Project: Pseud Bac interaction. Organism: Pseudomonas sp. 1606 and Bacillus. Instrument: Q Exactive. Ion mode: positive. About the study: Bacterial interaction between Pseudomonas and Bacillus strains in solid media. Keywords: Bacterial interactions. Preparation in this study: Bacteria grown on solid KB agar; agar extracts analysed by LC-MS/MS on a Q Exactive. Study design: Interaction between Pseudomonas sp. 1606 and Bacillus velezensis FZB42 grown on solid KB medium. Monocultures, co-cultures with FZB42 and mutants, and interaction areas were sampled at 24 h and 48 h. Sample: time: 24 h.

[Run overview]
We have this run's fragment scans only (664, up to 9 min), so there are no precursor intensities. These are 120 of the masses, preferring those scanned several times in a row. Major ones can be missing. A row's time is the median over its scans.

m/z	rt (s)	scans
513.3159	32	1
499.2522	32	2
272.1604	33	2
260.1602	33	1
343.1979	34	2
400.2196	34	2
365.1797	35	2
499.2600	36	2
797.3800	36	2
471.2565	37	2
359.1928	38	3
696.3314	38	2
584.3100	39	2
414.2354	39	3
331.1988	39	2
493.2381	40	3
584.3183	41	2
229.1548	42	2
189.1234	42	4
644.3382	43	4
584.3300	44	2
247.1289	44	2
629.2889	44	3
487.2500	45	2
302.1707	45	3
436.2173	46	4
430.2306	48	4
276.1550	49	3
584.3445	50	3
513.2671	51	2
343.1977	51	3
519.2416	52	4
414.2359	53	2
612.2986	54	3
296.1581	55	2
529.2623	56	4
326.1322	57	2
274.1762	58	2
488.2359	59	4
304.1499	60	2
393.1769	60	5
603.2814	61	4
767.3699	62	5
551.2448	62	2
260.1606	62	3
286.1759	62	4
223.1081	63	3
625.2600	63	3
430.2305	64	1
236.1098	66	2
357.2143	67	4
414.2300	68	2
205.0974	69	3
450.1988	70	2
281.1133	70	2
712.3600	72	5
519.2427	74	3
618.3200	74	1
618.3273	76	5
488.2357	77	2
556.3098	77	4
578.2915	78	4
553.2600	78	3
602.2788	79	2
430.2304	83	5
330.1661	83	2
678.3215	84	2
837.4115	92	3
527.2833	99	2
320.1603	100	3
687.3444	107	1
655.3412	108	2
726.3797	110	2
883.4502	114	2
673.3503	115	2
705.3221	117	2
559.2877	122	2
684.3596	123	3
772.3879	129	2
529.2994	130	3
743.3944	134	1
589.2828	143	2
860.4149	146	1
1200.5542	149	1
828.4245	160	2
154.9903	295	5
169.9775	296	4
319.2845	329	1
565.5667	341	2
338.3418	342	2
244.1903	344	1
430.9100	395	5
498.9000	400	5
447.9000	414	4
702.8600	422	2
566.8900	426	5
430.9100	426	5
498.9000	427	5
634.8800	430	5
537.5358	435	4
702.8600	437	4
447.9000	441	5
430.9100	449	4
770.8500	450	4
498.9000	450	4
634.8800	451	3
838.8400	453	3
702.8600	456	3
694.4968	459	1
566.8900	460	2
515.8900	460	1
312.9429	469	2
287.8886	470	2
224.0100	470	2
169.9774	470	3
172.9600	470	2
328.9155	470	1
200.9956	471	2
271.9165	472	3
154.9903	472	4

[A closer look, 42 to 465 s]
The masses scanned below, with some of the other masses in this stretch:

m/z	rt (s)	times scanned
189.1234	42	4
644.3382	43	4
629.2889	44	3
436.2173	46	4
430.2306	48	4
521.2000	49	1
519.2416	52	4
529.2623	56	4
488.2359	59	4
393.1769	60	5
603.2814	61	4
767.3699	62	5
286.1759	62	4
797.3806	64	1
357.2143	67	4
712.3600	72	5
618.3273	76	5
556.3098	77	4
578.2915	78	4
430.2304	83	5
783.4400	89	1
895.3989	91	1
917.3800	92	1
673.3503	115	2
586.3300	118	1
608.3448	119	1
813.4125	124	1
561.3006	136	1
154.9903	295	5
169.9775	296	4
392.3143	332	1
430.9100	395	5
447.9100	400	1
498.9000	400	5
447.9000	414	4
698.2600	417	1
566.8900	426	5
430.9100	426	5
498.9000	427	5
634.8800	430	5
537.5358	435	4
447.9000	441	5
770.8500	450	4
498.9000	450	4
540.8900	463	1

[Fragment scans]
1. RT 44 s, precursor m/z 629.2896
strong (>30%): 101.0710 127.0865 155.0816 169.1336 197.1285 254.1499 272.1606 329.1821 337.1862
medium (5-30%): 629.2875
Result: Likely formula C25H40N8O11 ([M+H]+, ion C25H41N8O11+).
Ranked candidates for C25H40N8O11 [M+H]+: 0.17 CC(C)C(NC(=O)C1CCCN1C(=O)CNC(=O)C(CCC(N)=O)NC(=O)C(CC(=O)O)NC(=O)CN)C(=O)NCC(=O)O (in silico); 0.83 none of these
Annotated peaks: 629.2875 precursor; 272.1606 C12H22N3O4+; 254.1499 C12H20N3O3+; 197.1285 C10H17N2O2+; 169.1336 C9H17N2O+; 155.0816 C7H11N2O2+; 127.0865 C6H11N2O+; 101.0710 C4H9N2O+

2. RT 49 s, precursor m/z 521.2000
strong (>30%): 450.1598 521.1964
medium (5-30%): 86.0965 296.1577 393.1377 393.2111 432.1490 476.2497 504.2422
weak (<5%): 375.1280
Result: Likely formula C20H30N6O9 ([M+Na]+, ion C20H30N6NaO9+).
Annotated peaks: 521.1964 precursor; 450.1598 C17H25N5NaO8+ loss of C3H5NO; 432.1490 C17H23N5NaO7+ loss of C3H7NO2; 393.2111 C17H30N4NaO5+; 375.1280 C15H20N4NaO6+; 86.0965 C5H12N+

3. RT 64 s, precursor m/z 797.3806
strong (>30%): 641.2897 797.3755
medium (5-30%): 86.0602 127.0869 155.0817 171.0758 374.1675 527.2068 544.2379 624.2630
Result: Tentative composition C33H53N10O13+.
Ranked candidates for C33H52N10O13 [M+H]+: 0.13 CC(C)C(N)C(=O)NCC(=O)N1CCCC1C(=O)N1CC(O)CC1C(=O)NCC(=O)N1CCCC1C(=O)NC(CO)C(=O)NCC(=O)NC(CC(N)=O)C(=O)O (in silico); 0.87 none of these
Annotated peaks: 797.3755 precursor; 641.2897 C26H41N8O11+; 624.2630 C26H38N7O11+; 171.0758 C7H11N2O3+; 155.0817 C7H11N2O2+; 127.0869 C6H11N2O+; 86.0602 C4H8NO+

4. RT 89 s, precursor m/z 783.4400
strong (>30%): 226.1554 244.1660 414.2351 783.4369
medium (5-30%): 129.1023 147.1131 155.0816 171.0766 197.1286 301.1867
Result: Tentative composition C34H59N10O11+.
Annotated peaks: 783.4369 precursor; 301.1867 C13H25N4O4+; 244.1660 C11H22N3O3+; 226.1554 C11H20N3O2+; 197.1286 C10H17N2O2+; 171.0766 C7H11N2O3+; 155.0816 C7H11N2O2+; 147.1131 C6H15N2O2+; 129.1023 C6H13N2O+

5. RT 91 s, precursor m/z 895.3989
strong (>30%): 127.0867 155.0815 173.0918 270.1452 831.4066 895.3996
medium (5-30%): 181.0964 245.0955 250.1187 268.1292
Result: Tentatively CSCCC(NC(=O)C1CCCN1C(=O)CNC(=O)C1CC(O)CN1C(=O)C1CCCN1C(=O)CNC(=O)C1CC(O)CN1C(=O)C1CCCN1C(=O)CN)C(=O)NCC(=O)O or a related isomer (C38H58N10O13S, [M+H]+).
Annotated peaks: 895.3996 precursor; 181.0964 C9H13N2O2+; 173.0918 C7H13N2O3+; 155.0815 C7H11N2O2+; 127.0867 C6H11N2O+

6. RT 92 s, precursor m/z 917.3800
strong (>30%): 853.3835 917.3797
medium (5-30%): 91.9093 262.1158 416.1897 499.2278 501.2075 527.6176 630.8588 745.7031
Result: Comes out with scan 5, and the two masses fit one molecule, C38H58N10O13S, as [M+H]+ there and [M+Na]+ here. Tentatively CSCCC(NC(=O)C1CCCN1C(=O)CNC(=O)C1CC(O)CN1C(=O)C1CCCN1C(=O)CNC(=O)C1CC(O)CN1C(=O)C1CCCN1C(=O)CN)C(=O)NCC(=O)O or a related isomer (C38H58N10O13S, [M+Na]+). This ion alone may not settle the call.

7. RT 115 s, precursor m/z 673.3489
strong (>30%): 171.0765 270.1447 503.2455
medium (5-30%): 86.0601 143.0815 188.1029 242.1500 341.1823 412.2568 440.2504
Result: Likely formula C28H48N8O11 ([M+H]+, ion C28H49N8O11+). A better scan would help confirm this.
Annotated peaks: 503.2455 C20H35N6O9+; 412.2568 C19H34N5O5+; 341.1823 C15H25N4O5+; 270.1447 C12H20N3O4+; 242.1500 C11H20N3O3+; 188.1029 C7H14N3O3+; 171.0765 C7H11N2O3+; 143.0815 C6H11N2O2+; 86.0601 C4H8NO+

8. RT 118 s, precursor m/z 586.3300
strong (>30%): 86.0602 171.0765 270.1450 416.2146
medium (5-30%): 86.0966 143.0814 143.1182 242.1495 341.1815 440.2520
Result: Fragments with one fitting formula: 171.0765 C7H11N2O3+, 143.1182 C7H15N2O+, 143.0814 C6H11N2O2+, 86.0966 C5H12N+, 86.0602 C4H8NO+. Formula: undetermined. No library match.

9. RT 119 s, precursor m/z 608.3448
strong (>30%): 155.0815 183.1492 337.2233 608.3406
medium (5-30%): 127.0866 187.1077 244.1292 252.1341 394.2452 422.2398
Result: Fragments with one fitting formula: 155.0815 C7H11N2O2+, 127.0866 C6H11N2O+. Ranked ion formulas (unconfirmed): C33H46N5O6+ 0.43. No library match.

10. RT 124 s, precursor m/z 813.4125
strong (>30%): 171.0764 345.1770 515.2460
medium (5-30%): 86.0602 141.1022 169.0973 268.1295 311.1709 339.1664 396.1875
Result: Fragments with one fitting formula: 171.0764 C7H11N2O3+, 169.0973 C8H13N2O2+, 141.1022 C7H13N2O+, 86.0602 C4H8NO+. Formula: undetermined. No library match.

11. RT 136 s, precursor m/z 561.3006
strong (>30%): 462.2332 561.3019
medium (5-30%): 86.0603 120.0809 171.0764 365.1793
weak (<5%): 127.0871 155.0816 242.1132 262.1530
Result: Likely formula C25H42N6O7 ([M+Na]+, ion C25H42N6NaO7+). A better scan would help confirm this.
Ranked candidates for C25H42N6O7 [M+Na]+: 0.10 CCC(C)C(NC(=O)C1CCCN1C(=O)CN)C(=O)NCC(=O)N1CCCC1C(=O)NC(C(=O)O)C(C)C; 0.90 none of these
Annotated peaks: 561.3019 precursor; 462.2332 C20H33N5NaO6+ loss of C5H9NO; 262.1530 C12H21N3NaO2+; 242.1132 C10H16N3O4+; 171.0764 C7H11N2O3+; 155.0816 C7H11N2O2+; 127.0871 C6H11N2O+; 120.0809 C8H10N+; 86.0603 C4H8NO+

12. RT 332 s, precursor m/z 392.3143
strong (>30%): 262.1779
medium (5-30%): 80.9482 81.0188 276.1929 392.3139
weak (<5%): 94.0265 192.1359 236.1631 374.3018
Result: Probably FA 18:1 amide of diethanolamine, C22H43NO3, as [M+Na]+. This ion alone may not settle the call.
Annotated peaks: 392.3139 precursor; 276.1929 C15H27NNaO2+; 262.1779 C14H25NNaO2+

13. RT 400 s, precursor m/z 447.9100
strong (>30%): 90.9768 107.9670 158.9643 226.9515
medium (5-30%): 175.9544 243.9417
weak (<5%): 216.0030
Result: Likely inorganic or metal-containing ion.

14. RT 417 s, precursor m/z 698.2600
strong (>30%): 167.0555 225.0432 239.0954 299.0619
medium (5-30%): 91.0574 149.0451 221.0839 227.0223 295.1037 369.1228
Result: Likely siloxane background ion.

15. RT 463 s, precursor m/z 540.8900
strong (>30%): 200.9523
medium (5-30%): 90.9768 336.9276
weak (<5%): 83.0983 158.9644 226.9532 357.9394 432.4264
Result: Likely inorganic or metal-containing ion.

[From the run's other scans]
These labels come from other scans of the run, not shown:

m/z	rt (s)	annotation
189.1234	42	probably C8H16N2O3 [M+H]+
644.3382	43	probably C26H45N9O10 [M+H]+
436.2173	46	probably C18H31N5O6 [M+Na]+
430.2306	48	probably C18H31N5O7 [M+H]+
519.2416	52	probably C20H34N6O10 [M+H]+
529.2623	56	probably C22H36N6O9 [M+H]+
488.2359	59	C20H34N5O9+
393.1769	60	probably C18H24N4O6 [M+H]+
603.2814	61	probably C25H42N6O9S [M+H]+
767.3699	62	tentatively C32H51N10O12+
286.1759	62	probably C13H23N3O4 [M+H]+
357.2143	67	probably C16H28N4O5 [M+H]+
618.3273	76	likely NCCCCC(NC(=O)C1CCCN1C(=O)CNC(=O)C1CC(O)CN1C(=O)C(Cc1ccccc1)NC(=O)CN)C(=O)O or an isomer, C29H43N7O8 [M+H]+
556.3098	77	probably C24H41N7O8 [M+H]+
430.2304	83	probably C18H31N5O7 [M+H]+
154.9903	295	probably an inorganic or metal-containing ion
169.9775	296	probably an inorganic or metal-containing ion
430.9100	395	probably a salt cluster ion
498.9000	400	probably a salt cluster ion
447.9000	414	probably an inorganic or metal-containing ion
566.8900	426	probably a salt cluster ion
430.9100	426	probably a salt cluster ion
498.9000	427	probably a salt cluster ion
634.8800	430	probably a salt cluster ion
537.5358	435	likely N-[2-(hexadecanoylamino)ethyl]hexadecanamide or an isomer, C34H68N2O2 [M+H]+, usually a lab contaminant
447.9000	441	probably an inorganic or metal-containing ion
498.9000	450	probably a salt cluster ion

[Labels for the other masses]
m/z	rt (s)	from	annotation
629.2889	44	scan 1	probably C25H40N8O11 [M+H]+
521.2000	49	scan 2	probably C20H30N6O9 [M+Na]+
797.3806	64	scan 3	tentatively C33H53N10O13+
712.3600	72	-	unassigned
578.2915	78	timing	probably [M+Na]+ of the molecule that gives 556.3098 (C24H41N7O8)
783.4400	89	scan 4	tentatively C34H59N10O11+
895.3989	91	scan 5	tentatively CSCCC(NC(=O)C1CCCN1C(=O)CNC(=O)C1CC(O)CN1C(=O)C1CCCN1C(=O)CNC(=O)C1CC(O)CN1C(=O)C1CCCN1C(=O)CN)C(=O)NCC(=O)O or an isomer, C38H58N10O13S [M+H]+
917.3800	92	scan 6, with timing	probably [M+Na]+ of the molecule that gives 895.3989 (C38H58N10O13S)
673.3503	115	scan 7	probably C28H48N8O11 [M+H]+
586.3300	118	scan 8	unassigned
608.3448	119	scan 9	unassigned
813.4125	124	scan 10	unassigned
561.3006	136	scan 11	probably C25H42N6O7 [M+Na]+
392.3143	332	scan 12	likely FA 18:1 amide of diethanolamine, C22H43NO3 [M+Na]+, usually a lab contaminant
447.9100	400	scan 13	probably an inorganic or metal-containing ion
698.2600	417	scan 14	probably a siloxane background ion
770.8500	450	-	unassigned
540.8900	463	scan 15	probably an inorganic or metal-containing ion

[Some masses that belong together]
- At 77 s, 2 masses probably come from one molecule, C24H41N7O8: 556.3098 [M+H]+ and 578.2915 [M+Na]+.
- At 91 s, 2 masses probably come from one molecule, tentatively CSCCC(NC(=O)C1CCCN1C(=O)CNC(=O)C1CC(O)CN1C(=O)C1CCCN1C(=O)CNC(=O)C1CC(O)CN1C(=O)C1CCCN1C(=O)CN)C(=O)NCC(=O)O or an isomer (C38H58N10O13S): 895.3989 [M+H]+ and 917.3800 [M+Na]+.